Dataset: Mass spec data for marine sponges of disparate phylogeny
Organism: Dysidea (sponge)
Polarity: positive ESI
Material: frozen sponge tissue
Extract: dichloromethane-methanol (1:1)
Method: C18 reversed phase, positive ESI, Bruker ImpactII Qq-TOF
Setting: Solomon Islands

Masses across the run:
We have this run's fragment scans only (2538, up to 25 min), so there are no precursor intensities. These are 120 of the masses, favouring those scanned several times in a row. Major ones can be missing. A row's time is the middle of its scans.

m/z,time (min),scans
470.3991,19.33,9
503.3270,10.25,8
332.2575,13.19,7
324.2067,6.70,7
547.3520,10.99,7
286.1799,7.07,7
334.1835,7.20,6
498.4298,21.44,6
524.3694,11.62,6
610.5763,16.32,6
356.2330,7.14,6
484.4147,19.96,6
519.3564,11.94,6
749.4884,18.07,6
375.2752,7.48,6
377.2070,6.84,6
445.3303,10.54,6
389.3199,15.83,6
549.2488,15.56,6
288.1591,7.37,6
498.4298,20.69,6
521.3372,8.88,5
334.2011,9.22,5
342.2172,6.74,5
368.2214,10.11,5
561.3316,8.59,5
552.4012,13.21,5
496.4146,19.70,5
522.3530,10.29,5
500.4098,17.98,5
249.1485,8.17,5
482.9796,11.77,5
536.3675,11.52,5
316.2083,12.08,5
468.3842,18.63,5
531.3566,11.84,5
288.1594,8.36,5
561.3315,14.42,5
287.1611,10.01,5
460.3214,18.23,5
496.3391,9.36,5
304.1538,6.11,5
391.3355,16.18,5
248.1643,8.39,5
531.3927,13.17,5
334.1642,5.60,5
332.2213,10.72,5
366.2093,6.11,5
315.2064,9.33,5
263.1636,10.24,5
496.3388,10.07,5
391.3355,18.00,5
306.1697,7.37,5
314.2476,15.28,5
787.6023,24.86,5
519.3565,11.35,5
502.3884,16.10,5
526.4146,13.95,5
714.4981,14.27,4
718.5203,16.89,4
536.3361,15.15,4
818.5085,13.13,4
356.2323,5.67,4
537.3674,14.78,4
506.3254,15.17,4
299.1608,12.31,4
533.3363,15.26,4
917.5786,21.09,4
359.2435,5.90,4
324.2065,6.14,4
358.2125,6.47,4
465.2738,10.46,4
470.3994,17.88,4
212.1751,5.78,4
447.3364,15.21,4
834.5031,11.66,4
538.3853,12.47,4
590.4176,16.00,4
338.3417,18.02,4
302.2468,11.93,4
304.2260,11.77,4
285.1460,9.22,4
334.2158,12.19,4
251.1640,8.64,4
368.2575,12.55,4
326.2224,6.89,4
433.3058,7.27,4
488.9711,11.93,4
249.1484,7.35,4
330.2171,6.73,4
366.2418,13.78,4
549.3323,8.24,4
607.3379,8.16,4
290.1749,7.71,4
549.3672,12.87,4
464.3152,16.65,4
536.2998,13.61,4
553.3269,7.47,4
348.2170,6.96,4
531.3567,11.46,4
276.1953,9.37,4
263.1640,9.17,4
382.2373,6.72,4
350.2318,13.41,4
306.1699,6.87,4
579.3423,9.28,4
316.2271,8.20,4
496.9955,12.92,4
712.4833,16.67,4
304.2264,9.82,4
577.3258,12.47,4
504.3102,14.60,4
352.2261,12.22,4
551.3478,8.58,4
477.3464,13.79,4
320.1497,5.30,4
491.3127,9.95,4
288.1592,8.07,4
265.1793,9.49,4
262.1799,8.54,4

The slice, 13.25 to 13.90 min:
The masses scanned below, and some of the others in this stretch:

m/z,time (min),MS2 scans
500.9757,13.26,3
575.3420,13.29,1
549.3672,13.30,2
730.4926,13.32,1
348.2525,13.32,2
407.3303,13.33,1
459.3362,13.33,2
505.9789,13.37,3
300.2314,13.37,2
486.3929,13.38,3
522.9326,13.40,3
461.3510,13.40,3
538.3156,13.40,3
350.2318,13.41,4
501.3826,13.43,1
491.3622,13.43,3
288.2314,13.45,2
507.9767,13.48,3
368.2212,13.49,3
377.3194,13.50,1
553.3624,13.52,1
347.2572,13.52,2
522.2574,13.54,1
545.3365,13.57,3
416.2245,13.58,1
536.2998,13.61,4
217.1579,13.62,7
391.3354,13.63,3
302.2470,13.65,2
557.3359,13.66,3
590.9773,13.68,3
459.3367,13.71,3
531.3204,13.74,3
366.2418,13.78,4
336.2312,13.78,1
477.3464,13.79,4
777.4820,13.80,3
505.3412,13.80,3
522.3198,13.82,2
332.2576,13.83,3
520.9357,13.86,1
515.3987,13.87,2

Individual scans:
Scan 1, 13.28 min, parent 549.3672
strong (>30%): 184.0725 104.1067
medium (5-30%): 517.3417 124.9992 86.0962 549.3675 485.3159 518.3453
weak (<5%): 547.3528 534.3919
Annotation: Neutral losses: CH4O to 517.3417. Low-mass fragments fit 104.1067 C5H14NO+, 86.0962 C5H12N+. Possible markers: 104.1067 (choline). Formula: undetermined. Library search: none.

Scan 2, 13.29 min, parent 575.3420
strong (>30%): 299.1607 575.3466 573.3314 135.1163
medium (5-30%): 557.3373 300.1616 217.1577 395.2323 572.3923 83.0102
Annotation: Formula: undetermined. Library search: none.

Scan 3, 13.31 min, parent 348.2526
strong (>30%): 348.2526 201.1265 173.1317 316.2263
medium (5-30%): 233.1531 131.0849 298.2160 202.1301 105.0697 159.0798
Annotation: The ion is C21H34NO3+.
Assigned peaks:
- m/z 105.0697 C8H9+
- m/z 131.0849 C10H11+
- m/z 159.0798 C11H11O+
- m/z 173.1317 C13H17+
- m/z 201.1265 C14H17O+
- m/z 233.1531 C15H21O2+
- m/z 298.2160 C20H28NO+
- m/z 316.2263 C20H30NO2+ (CH4O lost)
- m/z 348.2526 C21H34NO3+ precursor

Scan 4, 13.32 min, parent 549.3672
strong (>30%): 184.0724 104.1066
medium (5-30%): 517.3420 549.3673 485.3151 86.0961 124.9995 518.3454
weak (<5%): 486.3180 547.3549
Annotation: Neutral losses: CH4O to 517.3420. Low-mass fragments fit 104.1066 C5H14NO+, 86.0961 C5H12N+. Possible markers: 104.1066 (choline). Formula: undetermined. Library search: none.

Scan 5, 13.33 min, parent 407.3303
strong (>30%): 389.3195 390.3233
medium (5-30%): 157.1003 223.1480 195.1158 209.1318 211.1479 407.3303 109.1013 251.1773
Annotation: Best ion formula, uncertain: C29H43O+. Likely class: Steroids and steroid derivatives.
Assigned peaks:
- m/z 109.1013 C8H13+
- m/z 157.1003 C12H13+
- m/z 195.1158 C15H15+
- m/z 209.1318 C16H17+
- m/z 211.1479 C16H19+
- m/z 223.1480 C17H19+
- m/z 389.3195 C29H41+ (H2O lost)
- m/z 407.3303 C29H43O+ precursor

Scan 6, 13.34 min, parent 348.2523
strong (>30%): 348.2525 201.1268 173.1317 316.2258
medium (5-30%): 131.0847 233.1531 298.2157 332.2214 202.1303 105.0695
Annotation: The ion is C21H34NO3+.
Assigned peaks:
- m/z 105.0695 C8H9+
- m/z 131.0847 C10H11+
- m/z 173.1317 C13H17+
- m/z 201.1268 C14H17O+
- m/z 233.1531 C15H21O2+
- m/z 298.2157 C20H28NO+
- m/z 316.2258 C20H30NO2+ (CH4O lost)
- m/z 332.2214 C20H30NO3+ (CH4 lost)
- m/z 348.2525 C21H34NO3+ precursor

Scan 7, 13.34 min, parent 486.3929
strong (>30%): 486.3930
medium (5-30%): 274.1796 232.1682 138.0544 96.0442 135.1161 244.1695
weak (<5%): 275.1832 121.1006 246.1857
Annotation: Best ion formula, uncertain: C31H52NO3+.
Assigned peaks:
- m/z 96.0442 C5H6NO+
- m/z 138.0544 C7H8NO2+
- m/z 232.1682 C15H22NO+
- m/z 244.1695 C16H22NO+
- m/z 246.1857 C16H24NO+
- m/z 274.1796 C17H24NO2+
- m/z 486.3930 C31H52NO3+ precursor

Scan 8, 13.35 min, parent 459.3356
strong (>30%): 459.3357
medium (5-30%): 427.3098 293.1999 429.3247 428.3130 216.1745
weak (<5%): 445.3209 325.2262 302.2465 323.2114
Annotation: Neutral losses: CH2O to 429.3247, CH4O to 427.3098. Tentative formulas, best first: C31H43N2O+, score 0.31. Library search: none.

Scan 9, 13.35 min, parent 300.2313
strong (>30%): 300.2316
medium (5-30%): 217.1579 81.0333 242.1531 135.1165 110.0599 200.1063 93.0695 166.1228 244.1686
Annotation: The ion is C20H30NO+.
Assigned peaks:
- m/z 81.0333 C5H5O+
- m/z 93.0695 C7H9+
- m/z 110.0599 C6H8NO+
- m/z 166.1228 C10H16NO+
- m/z 200.1063 C13H14NO+
- m/z 217.1579 C15H21O+ (C5H9N lost)
- m/z 242.1531 C16H20NO+ (C4H10 lost)
- m/z 244.1686 C16H22NO+ (C4H8 lost)
- m/z 300.2316 C20H30NO+ precursor

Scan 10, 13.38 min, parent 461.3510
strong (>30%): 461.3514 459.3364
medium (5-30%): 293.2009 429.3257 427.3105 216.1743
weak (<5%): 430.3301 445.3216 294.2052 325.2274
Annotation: Ion C31H45N2O+, likely [M+H]+ of C31H44N2O; structure open.
Assigned peaks:
- m/z 216.1743 C15H22N+
- m/z 293.2009 C20H25N2+
- m/z 325.2274 C21H29N2O+
- m/z 427.3105 C30H39N2+
- m/z 429.3257 C30H41N2+ (CH4O lost)
- m/z 445.3216 C30H41N2O+ (CH4 lost)
- m/z 461.3514 C31H45N2O+ precursor

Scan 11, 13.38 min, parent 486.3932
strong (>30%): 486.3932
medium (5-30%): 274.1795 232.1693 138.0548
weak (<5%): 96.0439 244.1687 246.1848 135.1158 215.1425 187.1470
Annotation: Best ion formula, uncertain: C31H52NO3+.
Assigned peaks:
- m/z 96.0439 C5H6NO+
- m/z 138.0548 C7H8NO2+
- m/z 187.1470 C14H19+
- m/z 215.1425 C15H19O+
- m/z 232.1693 C15H22NO+
- m/z 244.1687 C16H22NO+
- m/z 246.1848 C16H24NO+
- m/z 274.1795 C17H24NO2+
- m/z 486.3932 C31H52NO3+ precursor

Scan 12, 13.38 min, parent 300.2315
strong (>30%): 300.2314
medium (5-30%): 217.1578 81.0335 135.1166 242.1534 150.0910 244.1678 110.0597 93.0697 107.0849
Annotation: The ion is C20H30NO+.
Assigned peaks:
- m/z 81.0335 C5H5O+
- m/z 93.0697 C7H9+
- m/z 107.0849 C8H11+
- m/z 110.0597 C6H8NO+
- m/z 150.0910 C9H12NO+
- m/z 217.1578 C15H21O+ (C5H9N lost)
- m/z 242.1534 C16H20NO+ (C4H10 lost)
- m/z 300.2314 C20H30NO+ precursor

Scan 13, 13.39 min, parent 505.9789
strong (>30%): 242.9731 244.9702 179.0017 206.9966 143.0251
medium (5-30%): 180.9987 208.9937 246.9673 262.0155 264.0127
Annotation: Formula: undetermined. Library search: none.

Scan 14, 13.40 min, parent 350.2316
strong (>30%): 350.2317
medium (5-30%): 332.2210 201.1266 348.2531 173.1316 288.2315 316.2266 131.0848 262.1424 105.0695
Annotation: Ion C20H32NO4+, likely [M+H]+ of C20H31NO4; structure open.
Assigned peaks:
- m/z 105.0695 C8H9+
- m/z 131.0848 C10H11+
- m/z 173.1316 C13H17+
- m/z 201.1266 C14H17O+
- m/z 262.1424 C15H20NO3+ (C5H12O lost)
- m/z 288.2315 C19H30NO+ (CH2O3 lost)
- m/z 332.2210 C20H30NO3+ (H2O lost)
- m/z 350.2317 C20H32NO4+ precursor

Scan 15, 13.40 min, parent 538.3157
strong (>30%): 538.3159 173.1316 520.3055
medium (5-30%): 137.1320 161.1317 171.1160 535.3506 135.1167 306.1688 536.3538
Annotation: Best ion formula, uncertain: C32H44NO6+.
Assigned peaks:
- m/z 137.1320 C10H17+
- m/z 161.1317 C12H17+
- m/z 171.1160 C13H15+
- m/z 173.1316 C13H17+
- m/z 306.1688 C17H24NO4+
- m/z 520.3055 C32H42NO5+ (H2O lost)
- m/z 538.3159 C32H44NO6+ precursor

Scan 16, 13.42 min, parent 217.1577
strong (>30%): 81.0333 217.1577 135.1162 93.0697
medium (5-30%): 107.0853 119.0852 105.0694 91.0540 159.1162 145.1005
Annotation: The ion is C15H21O+.
Assigned peaks:
- m/z 81.0333 C5H5O+
- m/z 91.0540 C7H7+
- m/z 93.0697 C7H9+
- m/z 105.0694 C8H9+
- m/z 107.0853 C8H11+
- m/z 119.0852 C9H11+ (C6H10O lost)
- m/z 145.1005 C11H13+ (C4H8O lost)
- m/z 159.1162 C12H15+ (C3H6O lost)
- m/z 217.1577 C15H21O+ precursor

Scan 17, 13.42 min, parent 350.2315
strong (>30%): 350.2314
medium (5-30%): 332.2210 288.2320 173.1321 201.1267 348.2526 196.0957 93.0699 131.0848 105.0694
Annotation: The ion is C20H32NO4+.
Assigned peaks:
- m/z 93.0699 C7H9+
- m/z 105.0694 C8H9+
- m/z 131.0848 C10H11+
- m/z 173.1321 C13H17+
- m/z 196.0957 C10H14NO3+
- m/z 201.1267 C14H17O+
- m/z 288.2320 C19H30NO+ (CH2O3 lost)
- m/z 332.2210 C20H30NO3+ (H2O lost)
- m/z 350.2314 C20H32NO4+ precursor

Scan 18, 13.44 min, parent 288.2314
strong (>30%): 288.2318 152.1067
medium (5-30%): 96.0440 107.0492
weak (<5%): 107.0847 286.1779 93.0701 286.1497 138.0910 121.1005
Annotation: The ion is C19H30NO+.
Assigned peaks:
- m/z 93.0701 C7H9+
- m/z 96.0440 C5H6NO+
- m/z 107.0492 C7H7O+
- m/z 107.0847 C8H11+
- m/z 138.0910 C8H12NO+
- m/z 152.1067 C9H14NO+
- m/z 288.2318 C19H30NO+ precursor

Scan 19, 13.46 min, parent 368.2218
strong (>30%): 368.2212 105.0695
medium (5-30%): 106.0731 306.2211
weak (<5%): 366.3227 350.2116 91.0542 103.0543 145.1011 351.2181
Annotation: The ion is C23H30NO3+. Likely class: Prenol lipids.
Assigned peaks:
- m/z 105.0695 C8H9+
- m/z 306.2211 C22H28N+ (CH2O3 lost)
- m/z 350.2116 C23H28NO2+ (H2O lost)
- m/z 368.2212 C23H30NO3+ precursor

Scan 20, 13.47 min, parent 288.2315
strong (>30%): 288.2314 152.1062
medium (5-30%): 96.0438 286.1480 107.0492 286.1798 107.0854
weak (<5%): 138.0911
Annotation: The ion is C19H30NO+.
Assigned peaks:
- m/z 96.0438 C5H6NO+
- m/z 107.0492 C7H7O+
- m/z 107.0854 C8H11+
- m/z 138.0911 C8H12NO+
- m/z 152.1062 C9H14NO+
- m/z 288.2314 C19H30NO+ precursor

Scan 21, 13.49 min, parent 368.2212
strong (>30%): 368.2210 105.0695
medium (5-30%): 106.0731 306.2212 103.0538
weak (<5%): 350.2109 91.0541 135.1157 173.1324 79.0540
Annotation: The ion is C23H30NO3+.
Assigned peaks:
- m/z 103.0538 C8H7+
- m/z 105.0695 C8H9+
- m/z 306.2212 C22H28N+ (CH2O3 lost)
- m/z 368.2210 C23H30NO3+ precursor

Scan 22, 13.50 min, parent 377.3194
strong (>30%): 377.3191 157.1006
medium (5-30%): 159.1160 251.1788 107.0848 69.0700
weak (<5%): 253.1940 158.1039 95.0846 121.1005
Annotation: The ion is C28H41+.
Assigned peaks:
- m/z 69.0700 C5H9+
- m/z 95.0846 C7H11+
- m/z 107.0848 C8H11+
- m/z 157.1006 C12H13+
- m/z 159.1160 C12H15+
- m/z 251.1788 C19H23+
- m/z 253.1940 C19H25+
- m/z 377.3191 C28H41+ precursor
Ranked candidates:
- CC(C)C(C)C=CC(C)C1CCC2C3=C(CCC21C)C1(C)CCC(O)CC1(O)C=C3 as [M+H-2H2O]+ (in silico) (9%)
- Cc1c2c(cc3c1CCC1(C)C3CCC1C(C)C=CC(C)C(C)C)CCC=C2 as [M+H]+ (4%)
- CC(C)C(C)C=CC(C)C1CCC2C3=CC=C4CC(O)CC(O)C4(C)C3CCC21C as [M+H-2H2O]+ (3%)
- other (84%)

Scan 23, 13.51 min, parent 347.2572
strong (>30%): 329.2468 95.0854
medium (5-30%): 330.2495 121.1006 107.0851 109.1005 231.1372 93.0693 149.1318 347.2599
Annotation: The ion is C22H35O3+.
Assigned peaks:
- m/z 93.0693 C7H9+
- m/z 95.0854 C7H11+
- m/z 107.0851 C8H11+
- m/z 109.1005 C8H13+
- m/z 149.1318 C11H17+
- m/z 231.1372 C15H19O2+
- m/z 329.2468 C22H33O2+ (H2O lost)
- m/z 347.2599 C22H35O3+ precursor

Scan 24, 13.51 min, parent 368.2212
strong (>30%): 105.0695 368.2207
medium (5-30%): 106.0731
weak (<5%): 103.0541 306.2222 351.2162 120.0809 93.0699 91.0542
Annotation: The ion is C23H30NO3+.
Assigned peaks:
- m/z 103.0541 C8H7+
- m/z 105.0695 C8H9+
- m/z 306.2222 C22H28N+ (CH2O3 lost)
- m/z 368.2207 C23H30NO3+ precursor

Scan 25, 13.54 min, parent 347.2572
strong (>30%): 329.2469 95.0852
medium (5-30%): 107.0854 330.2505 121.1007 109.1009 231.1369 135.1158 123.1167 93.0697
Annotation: The ion is C22H35O3+.
Assigned peaks:
- m/z 93.0697 C7H9+
- m/z 95.0852 C7H11+
- m/z 107.0854 C8H11+
- m/z 109.1009 C8H13+
- m/z 123.1167 C9H15+
- m/z 231.1369 C15H19O2+
- m/z 329.2469 C22H33O2+ (H2O lost)

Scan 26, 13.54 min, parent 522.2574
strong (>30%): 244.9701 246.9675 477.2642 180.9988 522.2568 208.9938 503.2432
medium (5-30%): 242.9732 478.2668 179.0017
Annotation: Best ion formula, uncertain: C32H33N4O3+. What was isolated is the M+1 isotope of that ion.

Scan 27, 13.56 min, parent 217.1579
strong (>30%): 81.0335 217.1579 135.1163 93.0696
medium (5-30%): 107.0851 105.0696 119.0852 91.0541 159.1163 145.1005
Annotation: The ion is C15H21O+.
Assigned peaks:
- m/z 81.0335 C5H5O+
- m/z 91.0541 C7H7+
- m/z 93.0696 C7H9+
- m/z 105.0696 C8H9+
- m/z 107.0851 C8H11+
- m/z 119.0852 C9H11+ (C6H10O lost)
- m/z 145.1005 C11H13+ (C4H8O lost)
- m/z 159.1163 C12H15+ (C3H6O lost)
- m/z 217.1579 C15H21O+ precursor

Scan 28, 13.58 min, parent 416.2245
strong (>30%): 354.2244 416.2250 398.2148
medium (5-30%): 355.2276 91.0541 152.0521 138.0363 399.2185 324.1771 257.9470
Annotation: Ion C24H34NO3S+, likely [M+H]+ of C24H33NO3S; structure open.
Assigned peaks:
- m/z 91.0541 C7H7+
- m/z 138.0363 C7H8NS+
- m/z 152.0521 C8H10NS+
- m/z 324.1771 C21H26NS+ (C3H8O3 lost)
- m/z 354.2244 C23H32NS+ (CH2O3 lost)
- m/z 398.2148 C24H32NO2S+ (H2O lost)
- m/z 416.2250 C24H34NO3S+ precursor

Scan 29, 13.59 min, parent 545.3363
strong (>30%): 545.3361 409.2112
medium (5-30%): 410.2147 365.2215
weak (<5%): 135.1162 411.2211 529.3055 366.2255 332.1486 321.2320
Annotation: Best ion formula, uncertain: C34H45N2O4+.
Assigned peaks:
- m/z 365.2215 C23H29N2O2+
- m/z 409.2112 C24H29N2O4+
- m/z 529.3055 C33H41N2O4+ (CH4 lost)
- m/z 545.3361 C34H45N2O4+ precursor

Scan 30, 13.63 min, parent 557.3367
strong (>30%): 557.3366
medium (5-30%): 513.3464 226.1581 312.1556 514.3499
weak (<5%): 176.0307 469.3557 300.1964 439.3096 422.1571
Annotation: Neutral losses: CO2 to 513.3464. Formula: undetermined. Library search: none.

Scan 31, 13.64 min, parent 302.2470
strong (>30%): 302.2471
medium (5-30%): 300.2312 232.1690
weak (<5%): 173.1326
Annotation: Ion C20H32NO+, likely [M+H]+ of C20H31NO; structure open.
Assigned peaks:
- m/z 173.1326 C13H17+
- m/z 232.1690 C15H22NO+ (C5H10 lost)
- m/z 302.2471 C20H32NO+ precursor

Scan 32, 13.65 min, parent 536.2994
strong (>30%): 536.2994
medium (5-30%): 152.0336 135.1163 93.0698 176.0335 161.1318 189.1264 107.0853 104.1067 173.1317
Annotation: Ion C32H42NO6+, likely [M+H]+ of C32H41NO6; structure open.
Assigned peaks:
- m/z 93.0698 C7H9+
- m/z 104.1067 C5H14NO+
- m/z 107.0853 C8H11+
- m/z 152.0336 C7H6NO3+
- m/z 161.1318 C12H17+
- m/z 173.1317 C13H17+
- m/z 176.0335 C9H6NO3+
- m/z 189.1264 C13H17O+
- m/z 536.2994 C32H42NO6+ precursor

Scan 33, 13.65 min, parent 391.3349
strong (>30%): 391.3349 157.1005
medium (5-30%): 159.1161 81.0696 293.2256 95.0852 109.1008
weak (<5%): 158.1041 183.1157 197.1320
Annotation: The ion is C29H43+. Likely class: Steroids and steroid derivatives.
Assigned peaks:
- m/z 81.0696 C6H9+
- m/z 95.0852 C7H11+
- m/z 109.1008 C8H13+
- m/z 157.1005 C12H13+
- m/z 159.1161 C12H15+
- m/z 183.1157 C14H15+
- m/z 197.1320 C15H17+
- m/z 293.2256 C22H29+ (C7H14 lost)
- m/z 391.3349 C29H43+ precursor

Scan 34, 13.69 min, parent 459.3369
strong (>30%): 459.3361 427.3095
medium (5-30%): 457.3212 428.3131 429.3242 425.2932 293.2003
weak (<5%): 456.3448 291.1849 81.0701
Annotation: Best ion formula, uncertain: C31H43N2O+.
Assigned peaks:
- m/z 81.0701 C6H9+
- m/z 291.1849 C20H23N2+
- m/z 293.2003 C20H25N2+
- m/z 425.2932 C30H37N2+
- m/z 427.3095 C30H39N2+ (CH4O lost)
- m/z 429.3242 C30H41N2+ (CH2O lost)
- m/z 459.3361 C31H43N2O+ precursor

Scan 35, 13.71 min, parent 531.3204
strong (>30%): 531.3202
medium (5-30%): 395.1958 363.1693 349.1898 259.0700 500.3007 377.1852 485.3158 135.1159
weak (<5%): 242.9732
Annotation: Neutral losses: CH2O2 to 485.3158. Formula: undetermined. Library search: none.

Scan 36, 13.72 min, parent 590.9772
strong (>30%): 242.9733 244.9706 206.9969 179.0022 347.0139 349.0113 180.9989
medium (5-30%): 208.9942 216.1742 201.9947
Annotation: Formula: undetermined. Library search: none.

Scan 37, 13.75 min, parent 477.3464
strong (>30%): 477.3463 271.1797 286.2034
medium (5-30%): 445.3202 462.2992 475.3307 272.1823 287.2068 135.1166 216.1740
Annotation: Best ion formula, uncertain: C31H45N2O2+.
Assigned peaks:
- m/z 216.1740 C15H22N+
- m/z 271.1797 C17H23N2O+
- m/z 286.2034 C18H26N2O+•
- m/z 445.3202 C30H41N2O+ (CH4O lost)
- m/z 477.3463 C31H45N2O2+ precursor

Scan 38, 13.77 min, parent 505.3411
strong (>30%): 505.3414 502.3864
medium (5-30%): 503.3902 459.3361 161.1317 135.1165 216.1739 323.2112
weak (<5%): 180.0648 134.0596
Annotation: Neutral losses: CH2O2 to 459.3361. Low-mass fragments fit 161.1317 C12H17+. Formula: undetermined. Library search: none.

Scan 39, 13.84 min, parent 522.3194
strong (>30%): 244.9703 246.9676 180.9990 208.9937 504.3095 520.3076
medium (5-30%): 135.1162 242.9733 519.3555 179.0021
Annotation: Neutral losses: H2O to 504.3095. Formula: undetermined. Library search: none.

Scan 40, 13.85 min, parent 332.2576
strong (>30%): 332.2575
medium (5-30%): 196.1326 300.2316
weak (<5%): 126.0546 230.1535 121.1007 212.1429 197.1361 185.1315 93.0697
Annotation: Ion C21H34NO2+, likely [M+H]+ of C21H33NO2; structure open.
Assigned peaks:
- m/z 93.0697 C7H9+
- m/z 126.0546 C6H8NO2+
- m/z 185.1315 C14H17+
- m/z 196.1326 C11H18NO2+
- m/z 230.1535 C15H20NO+
- m/z 300.2316 C20H30NO+ (CH4O lost)
- m/z 332.2575 C21H34NO2+ precursor

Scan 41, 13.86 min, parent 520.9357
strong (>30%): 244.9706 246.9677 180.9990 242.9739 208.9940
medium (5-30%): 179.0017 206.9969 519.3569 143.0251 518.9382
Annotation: Formula: undetermined. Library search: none.

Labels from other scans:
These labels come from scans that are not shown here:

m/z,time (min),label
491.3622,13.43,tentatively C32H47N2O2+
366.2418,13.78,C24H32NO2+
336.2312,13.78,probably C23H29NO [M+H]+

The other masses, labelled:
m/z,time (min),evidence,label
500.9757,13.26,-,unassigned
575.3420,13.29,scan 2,unassigned
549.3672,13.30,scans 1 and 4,unassigned
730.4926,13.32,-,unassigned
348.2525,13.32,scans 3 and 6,C21H34NO3+
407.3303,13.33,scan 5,tentatively C29H43O+
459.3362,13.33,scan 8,unassigned
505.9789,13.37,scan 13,unassigned
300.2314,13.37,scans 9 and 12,C20H30NO+
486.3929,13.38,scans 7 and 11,tentatively C31H52NO3+
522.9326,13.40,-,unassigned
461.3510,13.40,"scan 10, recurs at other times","probably C31H44N2O [M+H]+ (perhaps background, or a peak's tail)"
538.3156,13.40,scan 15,tentatively C32H44NO6+
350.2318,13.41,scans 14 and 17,probably C20H31NO4 [M+H]+
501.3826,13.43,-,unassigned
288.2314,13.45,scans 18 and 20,C19H30NO+
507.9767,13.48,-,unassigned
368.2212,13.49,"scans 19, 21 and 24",C23H30NO3+
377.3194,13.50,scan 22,C28H41+
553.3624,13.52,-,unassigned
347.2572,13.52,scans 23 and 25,C22H35O3+
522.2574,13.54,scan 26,perhaps an isotope peak of C32H33N4O3+
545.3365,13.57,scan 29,tentatively C34H45N2O4+
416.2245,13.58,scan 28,probably C24H33NO3S [M+H]+
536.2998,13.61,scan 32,probably C32H41NO6 [M+H]+
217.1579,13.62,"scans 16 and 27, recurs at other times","C15H21O+ (perhaps background, or a peak's tail)"
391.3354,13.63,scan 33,C29H43+
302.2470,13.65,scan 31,probably C20H31NO [M+H]+
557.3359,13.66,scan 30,unassigned
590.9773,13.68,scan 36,unassigned
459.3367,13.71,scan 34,tentatively C31H43N2O+
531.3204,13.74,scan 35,unassigned
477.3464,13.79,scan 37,tentatively C31H45N2O2+
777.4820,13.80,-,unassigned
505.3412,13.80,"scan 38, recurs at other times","unassigned (perhaps background, or a peak's tail)"
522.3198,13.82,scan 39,unassigned
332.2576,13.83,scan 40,probably C21H33NO2 [M+H]+
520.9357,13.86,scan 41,unassigned
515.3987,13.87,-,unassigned